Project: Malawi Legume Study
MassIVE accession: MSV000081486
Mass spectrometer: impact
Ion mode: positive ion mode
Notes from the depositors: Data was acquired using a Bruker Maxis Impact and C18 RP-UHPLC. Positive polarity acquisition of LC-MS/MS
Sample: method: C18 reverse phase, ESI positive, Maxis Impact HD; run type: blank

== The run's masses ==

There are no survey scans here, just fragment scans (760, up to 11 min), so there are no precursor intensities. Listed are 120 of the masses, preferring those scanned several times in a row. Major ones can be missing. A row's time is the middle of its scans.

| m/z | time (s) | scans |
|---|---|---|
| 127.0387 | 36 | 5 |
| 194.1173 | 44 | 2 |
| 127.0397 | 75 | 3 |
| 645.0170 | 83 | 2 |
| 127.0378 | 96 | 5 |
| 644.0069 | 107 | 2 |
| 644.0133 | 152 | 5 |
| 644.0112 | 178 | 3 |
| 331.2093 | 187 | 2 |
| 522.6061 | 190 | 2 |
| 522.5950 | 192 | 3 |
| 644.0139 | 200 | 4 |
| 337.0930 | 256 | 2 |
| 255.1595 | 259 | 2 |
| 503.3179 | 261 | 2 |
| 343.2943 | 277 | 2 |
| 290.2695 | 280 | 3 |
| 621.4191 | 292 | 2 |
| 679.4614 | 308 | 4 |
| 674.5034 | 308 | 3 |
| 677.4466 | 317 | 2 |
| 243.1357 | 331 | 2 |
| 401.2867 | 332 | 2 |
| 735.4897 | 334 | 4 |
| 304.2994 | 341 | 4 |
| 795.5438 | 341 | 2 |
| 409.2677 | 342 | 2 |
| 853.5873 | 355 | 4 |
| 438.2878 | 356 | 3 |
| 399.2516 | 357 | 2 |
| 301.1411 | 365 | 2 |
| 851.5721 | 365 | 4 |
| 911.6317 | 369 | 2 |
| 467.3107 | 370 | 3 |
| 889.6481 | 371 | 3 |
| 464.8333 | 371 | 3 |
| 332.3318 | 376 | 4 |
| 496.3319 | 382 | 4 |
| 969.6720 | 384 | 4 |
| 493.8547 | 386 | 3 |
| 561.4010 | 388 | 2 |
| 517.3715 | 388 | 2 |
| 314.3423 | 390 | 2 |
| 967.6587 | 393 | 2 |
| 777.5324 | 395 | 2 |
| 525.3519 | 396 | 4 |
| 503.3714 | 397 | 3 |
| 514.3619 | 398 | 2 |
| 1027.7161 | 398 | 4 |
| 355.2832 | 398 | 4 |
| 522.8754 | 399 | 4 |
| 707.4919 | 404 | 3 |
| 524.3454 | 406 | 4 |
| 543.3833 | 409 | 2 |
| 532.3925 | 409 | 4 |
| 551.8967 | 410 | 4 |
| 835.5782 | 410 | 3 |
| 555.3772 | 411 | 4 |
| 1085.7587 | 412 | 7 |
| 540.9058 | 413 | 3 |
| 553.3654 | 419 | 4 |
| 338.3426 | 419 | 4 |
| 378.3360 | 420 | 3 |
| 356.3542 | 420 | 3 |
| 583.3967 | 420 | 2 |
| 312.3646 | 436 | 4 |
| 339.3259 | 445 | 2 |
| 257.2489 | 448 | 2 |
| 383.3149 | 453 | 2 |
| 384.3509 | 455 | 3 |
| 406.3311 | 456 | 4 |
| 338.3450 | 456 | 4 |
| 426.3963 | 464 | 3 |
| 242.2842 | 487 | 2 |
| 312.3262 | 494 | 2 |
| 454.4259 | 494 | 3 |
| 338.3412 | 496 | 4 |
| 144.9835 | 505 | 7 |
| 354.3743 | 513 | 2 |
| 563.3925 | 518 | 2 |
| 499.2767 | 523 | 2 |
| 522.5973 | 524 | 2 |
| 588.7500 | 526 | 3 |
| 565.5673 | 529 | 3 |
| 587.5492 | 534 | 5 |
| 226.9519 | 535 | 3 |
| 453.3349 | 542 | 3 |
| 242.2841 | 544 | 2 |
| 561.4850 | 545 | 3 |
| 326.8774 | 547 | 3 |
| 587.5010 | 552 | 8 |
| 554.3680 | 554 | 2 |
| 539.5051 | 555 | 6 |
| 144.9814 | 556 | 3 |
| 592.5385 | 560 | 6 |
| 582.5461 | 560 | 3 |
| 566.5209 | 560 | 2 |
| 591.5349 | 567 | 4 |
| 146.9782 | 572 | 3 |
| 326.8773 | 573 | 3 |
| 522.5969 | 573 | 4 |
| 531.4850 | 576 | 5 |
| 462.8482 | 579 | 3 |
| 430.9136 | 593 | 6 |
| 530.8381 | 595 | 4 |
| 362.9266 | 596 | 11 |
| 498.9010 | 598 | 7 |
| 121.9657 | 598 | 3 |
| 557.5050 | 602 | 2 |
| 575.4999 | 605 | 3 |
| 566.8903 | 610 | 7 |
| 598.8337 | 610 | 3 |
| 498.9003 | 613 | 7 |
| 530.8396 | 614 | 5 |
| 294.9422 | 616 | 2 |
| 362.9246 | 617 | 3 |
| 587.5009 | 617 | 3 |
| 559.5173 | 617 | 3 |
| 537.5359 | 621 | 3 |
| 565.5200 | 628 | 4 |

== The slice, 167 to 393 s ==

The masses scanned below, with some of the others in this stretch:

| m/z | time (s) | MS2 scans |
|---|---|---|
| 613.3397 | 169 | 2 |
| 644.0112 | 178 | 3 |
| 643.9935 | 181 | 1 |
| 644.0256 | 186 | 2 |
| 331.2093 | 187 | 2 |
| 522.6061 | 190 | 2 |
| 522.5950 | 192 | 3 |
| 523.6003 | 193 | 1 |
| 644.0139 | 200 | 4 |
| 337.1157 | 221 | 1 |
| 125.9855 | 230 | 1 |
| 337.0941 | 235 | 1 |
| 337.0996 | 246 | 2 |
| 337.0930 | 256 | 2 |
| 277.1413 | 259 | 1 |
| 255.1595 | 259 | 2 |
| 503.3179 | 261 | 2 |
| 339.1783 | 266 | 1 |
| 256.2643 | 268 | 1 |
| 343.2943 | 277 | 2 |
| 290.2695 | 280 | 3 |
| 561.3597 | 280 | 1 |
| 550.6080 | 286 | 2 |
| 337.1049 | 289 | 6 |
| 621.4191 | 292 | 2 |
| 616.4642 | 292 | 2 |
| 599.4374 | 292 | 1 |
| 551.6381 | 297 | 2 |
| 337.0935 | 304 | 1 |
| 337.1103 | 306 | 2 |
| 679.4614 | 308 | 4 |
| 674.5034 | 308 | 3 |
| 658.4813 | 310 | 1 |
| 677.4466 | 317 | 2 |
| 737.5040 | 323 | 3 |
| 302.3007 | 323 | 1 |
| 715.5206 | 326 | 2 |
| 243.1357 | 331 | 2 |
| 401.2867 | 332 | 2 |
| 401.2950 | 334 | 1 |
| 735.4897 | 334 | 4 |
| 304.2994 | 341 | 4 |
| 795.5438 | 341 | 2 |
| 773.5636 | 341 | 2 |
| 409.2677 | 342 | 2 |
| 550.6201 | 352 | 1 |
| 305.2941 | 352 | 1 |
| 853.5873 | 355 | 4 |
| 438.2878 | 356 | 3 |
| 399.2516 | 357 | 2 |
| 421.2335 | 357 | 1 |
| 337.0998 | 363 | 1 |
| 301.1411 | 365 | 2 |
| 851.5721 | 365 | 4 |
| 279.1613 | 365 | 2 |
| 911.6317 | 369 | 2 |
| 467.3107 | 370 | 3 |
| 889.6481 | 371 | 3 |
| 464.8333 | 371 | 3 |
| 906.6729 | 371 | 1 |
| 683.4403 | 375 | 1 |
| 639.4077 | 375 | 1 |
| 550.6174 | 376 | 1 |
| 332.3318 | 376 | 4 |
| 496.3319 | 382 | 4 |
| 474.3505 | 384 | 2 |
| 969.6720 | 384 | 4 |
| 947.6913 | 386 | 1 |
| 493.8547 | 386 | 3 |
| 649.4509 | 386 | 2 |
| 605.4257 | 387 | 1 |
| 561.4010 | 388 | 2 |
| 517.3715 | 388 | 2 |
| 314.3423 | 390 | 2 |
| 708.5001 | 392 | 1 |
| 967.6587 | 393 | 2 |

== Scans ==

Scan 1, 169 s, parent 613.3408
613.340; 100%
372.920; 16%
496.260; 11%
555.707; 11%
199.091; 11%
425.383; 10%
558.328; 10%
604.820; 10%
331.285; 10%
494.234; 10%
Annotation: Composition C26H54NaO14+; not identified further. Another ion of the same compound would help confirm this.

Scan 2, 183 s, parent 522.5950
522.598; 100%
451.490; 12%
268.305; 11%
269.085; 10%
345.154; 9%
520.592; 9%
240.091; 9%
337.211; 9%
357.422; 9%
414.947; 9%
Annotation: Tentative composition C36H76N+. A better scan would help confirm this.

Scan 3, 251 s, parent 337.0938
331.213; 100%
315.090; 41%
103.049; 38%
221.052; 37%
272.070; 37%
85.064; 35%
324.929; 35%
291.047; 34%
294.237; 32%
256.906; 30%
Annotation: Small ions: 103.049 C3H7N2O2+. No formula scored well. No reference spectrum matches.

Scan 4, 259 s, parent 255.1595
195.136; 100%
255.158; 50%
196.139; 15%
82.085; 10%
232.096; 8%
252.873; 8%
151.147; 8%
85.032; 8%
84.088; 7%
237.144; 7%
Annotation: Tentative composition C14H23O4+.

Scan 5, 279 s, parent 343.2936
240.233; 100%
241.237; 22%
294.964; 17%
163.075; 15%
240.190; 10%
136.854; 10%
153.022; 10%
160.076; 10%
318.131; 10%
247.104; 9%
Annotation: Tentative composition C19H39N2O3+.
Peak formulas, by exact mass: 163.075 = C10H11O2+; 240.233 = C15H30NO+ (loss of C4H9NO2)

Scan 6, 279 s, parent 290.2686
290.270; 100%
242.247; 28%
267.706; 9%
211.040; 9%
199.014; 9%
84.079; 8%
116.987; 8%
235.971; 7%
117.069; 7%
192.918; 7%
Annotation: Tentative composition C16H36NO3+.

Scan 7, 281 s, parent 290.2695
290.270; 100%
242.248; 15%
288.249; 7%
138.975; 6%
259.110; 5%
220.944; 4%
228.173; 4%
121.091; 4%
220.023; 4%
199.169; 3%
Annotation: Tentative composition C16H36NO3+.

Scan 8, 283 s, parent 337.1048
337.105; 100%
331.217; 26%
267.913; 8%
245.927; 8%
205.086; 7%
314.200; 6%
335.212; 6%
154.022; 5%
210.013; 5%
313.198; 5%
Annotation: Tentative composition C18H18NaO5+. Another ion of the same compound would help confirm this.

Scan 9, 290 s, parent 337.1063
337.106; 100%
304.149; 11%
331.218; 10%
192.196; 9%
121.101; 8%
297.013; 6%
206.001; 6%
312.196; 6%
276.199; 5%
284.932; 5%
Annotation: Tentative composition C18H18NaO5+. Another ion of the same compound would help confirm this.

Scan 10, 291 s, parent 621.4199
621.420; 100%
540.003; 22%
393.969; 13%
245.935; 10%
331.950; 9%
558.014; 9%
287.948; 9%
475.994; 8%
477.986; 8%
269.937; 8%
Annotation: Composition C30H62NaO11+; not identified further. Another ion of the same compound would help confirm this.

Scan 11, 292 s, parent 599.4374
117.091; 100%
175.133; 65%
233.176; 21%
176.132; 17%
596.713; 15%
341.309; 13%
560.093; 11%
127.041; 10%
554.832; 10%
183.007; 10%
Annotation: Tentatively PPG (10), CC(O)COC(C)COC(C)COC(C)COC(C)COC(C)COC(C)COC(C)COC(C)COC(C)CO (C30H62O11, [M+H]+). Class: Organooxygen compounds.
Peak formulas, by exact mass: 117.091 = C6H13O2+; 175.133 = C9H19O3+; 233.176 = C12H25O4+
Ranked candidates for C30H62O11 [M+H]+: PPG (10), CC(O)COC(C)COC(C)COC(C)COC(C)COC(C)COC(C)COC(C)COC(C)COC(C)CO, p=0.63; CC(O)COC(C)COC(C)COC(C)COC(C)COCC(C)OCC(C)OCC(C)OCC(C)OCC(C)O, p=0.18; other, p=0.19

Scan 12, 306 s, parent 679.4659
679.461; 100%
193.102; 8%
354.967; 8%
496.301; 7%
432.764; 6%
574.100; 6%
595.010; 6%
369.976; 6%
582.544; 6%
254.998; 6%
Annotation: Tentative composition C33H68NaO12+. Another ion of the same compound would help confirm this.

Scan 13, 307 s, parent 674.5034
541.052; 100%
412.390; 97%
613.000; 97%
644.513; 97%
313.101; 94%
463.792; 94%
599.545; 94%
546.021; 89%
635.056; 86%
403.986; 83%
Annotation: Tentative composition C33H72NO12+. A better scan would help confirm this. Much of the strong signal is not assigned to this ion.

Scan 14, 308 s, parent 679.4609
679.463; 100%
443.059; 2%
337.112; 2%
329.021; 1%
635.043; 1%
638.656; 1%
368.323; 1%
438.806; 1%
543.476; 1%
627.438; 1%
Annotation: Tentative composition C33H68NaO12+. Another ion of the same compound would help confirm this.

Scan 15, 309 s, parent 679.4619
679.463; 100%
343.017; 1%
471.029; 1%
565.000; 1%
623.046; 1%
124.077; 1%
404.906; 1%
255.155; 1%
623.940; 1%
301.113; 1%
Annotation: Tentative composition C33H68NaO12+. Another ion of the same compound would help confirm this.

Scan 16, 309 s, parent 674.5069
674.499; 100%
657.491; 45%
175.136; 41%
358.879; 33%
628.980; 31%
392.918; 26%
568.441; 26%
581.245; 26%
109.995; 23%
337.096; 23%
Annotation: Tentative composition C33H72NO12+. A better scan would help confirm this. Much of the strong signal is not assigned to this ion.

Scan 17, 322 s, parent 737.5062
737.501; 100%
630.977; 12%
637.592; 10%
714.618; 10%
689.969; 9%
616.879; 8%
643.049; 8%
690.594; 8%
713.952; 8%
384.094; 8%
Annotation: Tentative composition C36H74NaO13+. Another ion of the same compound would help confirm this.

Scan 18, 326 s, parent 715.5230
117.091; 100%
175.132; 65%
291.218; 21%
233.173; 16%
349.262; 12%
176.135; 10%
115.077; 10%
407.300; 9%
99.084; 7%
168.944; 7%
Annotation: Tentatively PPG (12), CC(O)COC(C)COC(C)COC(C)COC(C)COC(C)COC(C)COC(C)COC(C)COC(C)COC(C)COC(C)CO (C36H74O13, [M+H]+). Class: Organooxygen compounds.
Peak formulas, by exact mass: 115.077 = C6H11O2+; 117.091 = C6H13O2+; 175.132 = C9H19O3+; 233.173 = C12H25O4+; 291.218 = C15H31O5+; 407.300 = C21H43O7+
Ranked candidates for C36H74O13 [M+H]+: PPG (12), CC(O)COC(C)COC(C)COC(C)COC(C)COC(C)COC(C)COC(C)COC(C)COC(C)COC(C)COC(C)CO, p=0.63; other, p=0.37

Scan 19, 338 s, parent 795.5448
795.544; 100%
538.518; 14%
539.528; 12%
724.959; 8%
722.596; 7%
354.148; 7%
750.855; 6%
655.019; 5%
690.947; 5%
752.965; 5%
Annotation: Tentative composition C39H80NaO14+. Another ion of the same compound would help confirm this.

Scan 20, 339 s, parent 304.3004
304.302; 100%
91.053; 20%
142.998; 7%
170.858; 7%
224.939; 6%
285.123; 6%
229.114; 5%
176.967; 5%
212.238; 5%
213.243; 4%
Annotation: Composition C21H38N+; not identified further.

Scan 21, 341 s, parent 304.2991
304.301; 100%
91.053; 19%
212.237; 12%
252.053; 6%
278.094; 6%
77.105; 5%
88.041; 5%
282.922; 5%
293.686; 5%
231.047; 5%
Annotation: [M]+ of C21H38N; a weak lead is Benzododecinium, CCCCCCCCCCCC[N+](C)(C)Cc1ccccc1 or something close to it.

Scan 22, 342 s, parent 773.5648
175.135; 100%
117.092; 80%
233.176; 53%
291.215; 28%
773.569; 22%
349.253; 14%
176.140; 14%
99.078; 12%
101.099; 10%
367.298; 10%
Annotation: Tentative composition C39H81O14+.
Peak formulas, by exact mass: 117.092 = C6H13O2+; 233.176 = C12H25O4+; 291.215 = C15H31O5+; 349.253 = C25H33O+; 367.298 = C26H39O+; 773.569 = C39H81O14+ precursor
Ranked candidates for C39H80O14 [M+H]+: CC(O)COC(C)COC(C)COC(C)COC(C)COC(C)COC(C)COC(C)COC(C)COC(C)COC(C)COC(C)COC(C)CO, p=0.38; other, p=0.62

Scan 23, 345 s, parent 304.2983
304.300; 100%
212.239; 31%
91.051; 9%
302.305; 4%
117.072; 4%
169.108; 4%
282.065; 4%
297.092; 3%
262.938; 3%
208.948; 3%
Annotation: Tentative composition C21H38N+.

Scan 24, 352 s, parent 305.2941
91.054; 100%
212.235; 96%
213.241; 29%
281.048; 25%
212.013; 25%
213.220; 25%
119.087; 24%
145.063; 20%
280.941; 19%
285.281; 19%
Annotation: Small ions: 119.087 C9H11+, 91.054 C7H7+. No formula scored well. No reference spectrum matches.

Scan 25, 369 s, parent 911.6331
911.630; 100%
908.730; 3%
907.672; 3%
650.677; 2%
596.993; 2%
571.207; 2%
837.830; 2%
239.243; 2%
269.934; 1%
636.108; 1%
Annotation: Tentative composition C45H92NaO16+. Another ion of the same compound would help confirm this.

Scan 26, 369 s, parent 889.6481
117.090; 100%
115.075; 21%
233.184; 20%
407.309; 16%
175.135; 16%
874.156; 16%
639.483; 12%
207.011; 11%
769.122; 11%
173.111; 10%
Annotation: Composition C45H93O16+; not identified further. A better scan would help confirm this.

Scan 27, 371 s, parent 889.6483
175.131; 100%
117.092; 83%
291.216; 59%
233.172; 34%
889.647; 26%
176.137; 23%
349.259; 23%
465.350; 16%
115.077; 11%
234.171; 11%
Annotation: Tentative composition C45H93O16+. A better scan would help confirm this.
Peak formulas, by exact mass: 117.092 = C6H13O2+; 291.216 = C15H31O5+; 349.259 = C18H37O6+; 465.350 = C35H45+; 889.647 = C45H93O16+ precursor

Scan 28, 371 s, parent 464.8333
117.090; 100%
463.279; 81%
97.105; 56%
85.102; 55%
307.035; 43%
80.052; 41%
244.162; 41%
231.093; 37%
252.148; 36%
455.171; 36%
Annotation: Small ions: 85.102 C6H13+. No formula scored well. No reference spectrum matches.

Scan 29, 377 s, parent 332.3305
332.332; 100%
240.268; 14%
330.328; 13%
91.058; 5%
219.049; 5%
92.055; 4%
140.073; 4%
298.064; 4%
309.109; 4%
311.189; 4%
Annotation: [M]+ of C23H42N; a weak lead is Benzyl-dimethyl-tetradecylammonium, CCCCCCCCCCCCCC[N+](C)(C)Cc1ccccc1 or something close to it.

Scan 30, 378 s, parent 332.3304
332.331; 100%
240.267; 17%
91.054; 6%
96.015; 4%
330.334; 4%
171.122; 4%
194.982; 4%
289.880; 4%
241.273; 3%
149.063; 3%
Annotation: [M]+ of C23H42N; a weak lead is Benzyl-dimethyl-tetradecylammonium, CCCCCCCCCCCCCC[N+](C)(C)Cc1ccccc1 or something close to it.

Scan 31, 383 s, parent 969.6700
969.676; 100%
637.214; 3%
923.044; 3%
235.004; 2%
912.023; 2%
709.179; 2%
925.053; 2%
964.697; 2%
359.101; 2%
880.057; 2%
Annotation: Composition C48H98NaO17+; not identified further. Another ion of the same compound would help confirm this.

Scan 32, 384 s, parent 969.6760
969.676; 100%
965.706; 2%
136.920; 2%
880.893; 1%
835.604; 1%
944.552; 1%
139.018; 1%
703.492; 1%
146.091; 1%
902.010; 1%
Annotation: Tentative composition C48H98NaO17+. Another ion of the same compound would help confirm this.

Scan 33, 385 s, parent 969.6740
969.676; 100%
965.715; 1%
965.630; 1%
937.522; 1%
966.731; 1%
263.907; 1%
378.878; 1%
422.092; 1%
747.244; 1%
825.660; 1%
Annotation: Composition C48H98NaO17+; not identified further. Another ion of the same compound would help confirm this.

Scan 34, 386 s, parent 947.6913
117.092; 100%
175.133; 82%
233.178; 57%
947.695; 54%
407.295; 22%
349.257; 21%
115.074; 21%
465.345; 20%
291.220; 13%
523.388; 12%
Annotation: Tentatively CC(O)COC(C)COC(C)COC(C)COC(C)COC(C)COC(C)COC(C)COC(C)COC(C)COC(C)COC(C)COC(C)COC(C)COC(C)COC(C)CO (C48H98O17, [M+H]+). Class: Organooxygen compounds. A better scan would help confirm this.
Peak formulas, by exact mass: 117.092 = C6H13O2+; 175.133 = C9H19O3+; 349.257 = C18H37O6+; 407.295 = C28H39O2+; 465.345 = C24H49O8+; 523.388 = C27H55O9+; 947.695 = C48H99O17+ precursor
Ranked candidates for C48H98O17 [M+H]+: CC(O)COC(C)COC(C)COC(C)COC(C)COC(C)COC(C)COC(C)COC(C)COC(C)COC(C)COC(C)COC(C)COC(C)COC(C)COC(C)CO, p=0.68; other, p=0.32

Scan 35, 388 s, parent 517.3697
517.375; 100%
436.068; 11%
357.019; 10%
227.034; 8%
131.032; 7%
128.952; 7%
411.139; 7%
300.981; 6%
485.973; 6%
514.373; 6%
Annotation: Tentative composition C26H54NaO8+. Another ion of the same compound would help confirm this.

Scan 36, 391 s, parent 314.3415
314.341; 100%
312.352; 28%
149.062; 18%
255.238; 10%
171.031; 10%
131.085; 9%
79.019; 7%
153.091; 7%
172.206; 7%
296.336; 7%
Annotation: Small ions: 172.206 C11H26N+. No formula scored well. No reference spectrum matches.

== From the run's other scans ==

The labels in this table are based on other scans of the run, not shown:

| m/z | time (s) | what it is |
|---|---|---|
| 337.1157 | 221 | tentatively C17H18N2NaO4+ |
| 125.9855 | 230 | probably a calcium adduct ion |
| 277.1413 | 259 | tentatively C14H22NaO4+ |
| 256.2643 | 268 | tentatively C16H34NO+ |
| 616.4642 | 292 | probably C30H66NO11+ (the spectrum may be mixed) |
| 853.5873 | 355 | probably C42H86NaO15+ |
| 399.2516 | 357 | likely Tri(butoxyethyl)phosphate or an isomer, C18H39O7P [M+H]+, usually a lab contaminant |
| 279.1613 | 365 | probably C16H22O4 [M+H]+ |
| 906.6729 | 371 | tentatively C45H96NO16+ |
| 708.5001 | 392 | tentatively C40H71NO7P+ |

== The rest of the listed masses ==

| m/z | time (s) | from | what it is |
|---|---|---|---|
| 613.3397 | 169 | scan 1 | probably C26H54NaO14+ |
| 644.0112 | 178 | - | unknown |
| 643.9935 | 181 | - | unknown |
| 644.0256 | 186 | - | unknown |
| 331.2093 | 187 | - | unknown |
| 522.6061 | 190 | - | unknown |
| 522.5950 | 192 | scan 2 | tentatively C36H76N+ |
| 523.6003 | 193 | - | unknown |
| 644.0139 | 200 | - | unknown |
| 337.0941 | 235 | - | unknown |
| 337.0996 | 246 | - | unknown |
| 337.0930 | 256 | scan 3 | unknown |
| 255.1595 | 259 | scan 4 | tentatively C14H23O4+ |
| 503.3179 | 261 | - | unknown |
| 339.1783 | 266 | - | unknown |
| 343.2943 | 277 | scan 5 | tentatively C19H39N2O3+ |
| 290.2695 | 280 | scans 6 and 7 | tentatively C16H36NO3+ |
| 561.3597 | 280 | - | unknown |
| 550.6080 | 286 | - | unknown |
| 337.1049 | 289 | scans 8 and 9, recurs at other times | tentatively C18H18NaO5+ (perhaps background, or a peak's tail) |
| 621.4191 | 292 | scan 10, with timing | probably [M+Na]+ of the molecule that gives 599.4374 (tentatively PPG (10)), usually a lab contaminant |
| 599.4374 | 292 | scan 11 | tentatively PPG (10), C30H62O11 [M+H]+, usually a lab contaminant |
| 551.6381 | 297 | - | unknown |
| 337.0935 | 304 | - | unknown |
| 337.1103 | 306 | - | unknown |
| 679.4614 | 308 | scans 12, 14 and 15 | tentatively C33H68NaO12+ |
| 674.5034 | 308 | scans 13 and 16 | tentatively C33H72NO12+ (the spectrum may be mixed) |
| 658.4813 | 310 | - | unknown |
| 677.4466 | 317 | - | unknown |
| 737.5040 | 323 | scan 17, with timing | probably [M+Na]+ of the molecule that gives 715.5206 (tentatively PPG (12)), usually a lab contaminant |
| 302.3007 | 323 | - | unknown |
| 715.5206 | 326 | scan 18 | tentatively PPG (12), C36H74O13 [M+H]+, usually a lab contaminant |
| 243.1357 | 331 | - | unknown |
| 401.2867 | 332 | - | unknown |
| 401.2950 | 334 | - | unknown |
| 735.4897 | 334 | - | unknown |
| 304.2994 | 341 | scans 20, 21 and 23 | tentatively Benzododecinium or an isomer, C21H38N [M]+, usually a lab contaminant |
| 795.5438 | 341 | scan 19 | tentatively C39H80NaO14+ |
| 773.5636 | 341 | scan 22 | tentatively C39H81O14+ |
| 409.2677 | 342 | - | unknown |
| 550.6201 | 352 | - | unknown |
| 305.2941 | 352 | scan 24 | unknown |
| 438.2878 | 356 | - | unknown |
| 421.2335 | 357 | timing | probably [M+Na]+ of the molecule that gives 399.2516 (likely Tri(butoxyethyl)phosphate or an isomer), usually a lab contaminant |
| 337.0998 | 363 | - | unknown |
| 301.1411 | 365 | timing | probably [M+Na]+ of the molecule that gives 279.1613 (C16H22O4) |
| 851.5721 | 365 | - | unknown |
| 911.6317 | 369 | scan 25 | tentatively C45H92NaO16+ |
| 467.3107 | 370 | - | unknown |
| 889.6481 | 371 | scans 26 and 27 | probably C45H93O16+ |
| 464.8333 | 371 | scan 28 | unknown |
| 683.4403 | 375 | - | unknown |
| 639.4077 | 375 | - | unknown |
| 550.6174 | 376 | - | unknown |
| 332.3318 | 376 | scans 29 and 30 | tentatively Benzyl-dimethyl-tetradecylammonium or an isomer, C23H42N [M]+, usually a lab contaminant |
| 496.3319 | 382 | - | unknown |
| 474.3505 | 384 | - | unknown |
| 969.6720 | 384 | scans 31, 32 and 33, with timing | probably [M+Na]+ of the molecule that gives 947.6913 (C48H98O17), usually a lab contaminant |
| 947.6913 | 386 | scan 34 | tentatively CC(O)COC(C)COC(C)COC(C)COC(C)COC(C)COC(C)COC(C)COC(C)COC(C)COC(C)COC(C)COC(C)COC(C)COC(C)COC(C)CO, C48H98O17 [M+H]+, usually a lab contaminant |
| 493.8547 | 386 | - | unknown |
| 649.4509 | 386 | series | likely an ethoxylated polymer, in a series 44.026 Da apart in neutral mass |
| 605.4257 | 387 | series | likely an ethoxylated polymer, in a series 44.026 Da apart in neutral mass |
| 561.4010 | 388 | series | likely an ethoxylated polymer, in a series 44.026 Da apart in neutral mass |
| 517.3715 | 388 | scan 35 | tentatively C26H54NaO8+, in a PEG-type series, so probably a contaminant |
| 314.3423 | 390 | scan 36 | unknown |
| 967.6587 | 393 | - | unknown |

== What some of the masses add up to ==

- At 292 s, 2 masses probably come from one molecule, tentatively PPG (10) (C30H62O11), usually a lab contaminant: 599.4374 [M+H]+ and 621.4191 [M+Na]+.
- At 326 s, 2 masses probably come from one molecule, tentatively PPG (12) (C36H74O13), usually a lab contaminant: 715.5206 [M+H]+ and 737.5040 [M+Na]+.
- At 357 s, 2 masses probably come from one molecule, likely Tri(butoxyethyl)phosphate or an isomer (C18H39O7P), usually a lab contaminant: 399.2516 [M+H]+ and 421.2335 [M+Na]+.
- At 365 s, 2 masses probably come from one molecule, C16H22O4: 279.1613 [M+H]+ and 301.1411 [M+Na]+.
- At 386 s, 2 masses probably come from one molecule, tentatively CC(O)COC(C)COC(C)COC(C)COC(C)COC(C)COC(C)COC(C)COC(C)COC(C)COC(C)COC(C)COC(C)COC(C)COC(C)COC(C)CO (C48H98O17), usually a lab contaminant: 947.6913 [M+H]+ and 969.6720 [M+Na]+.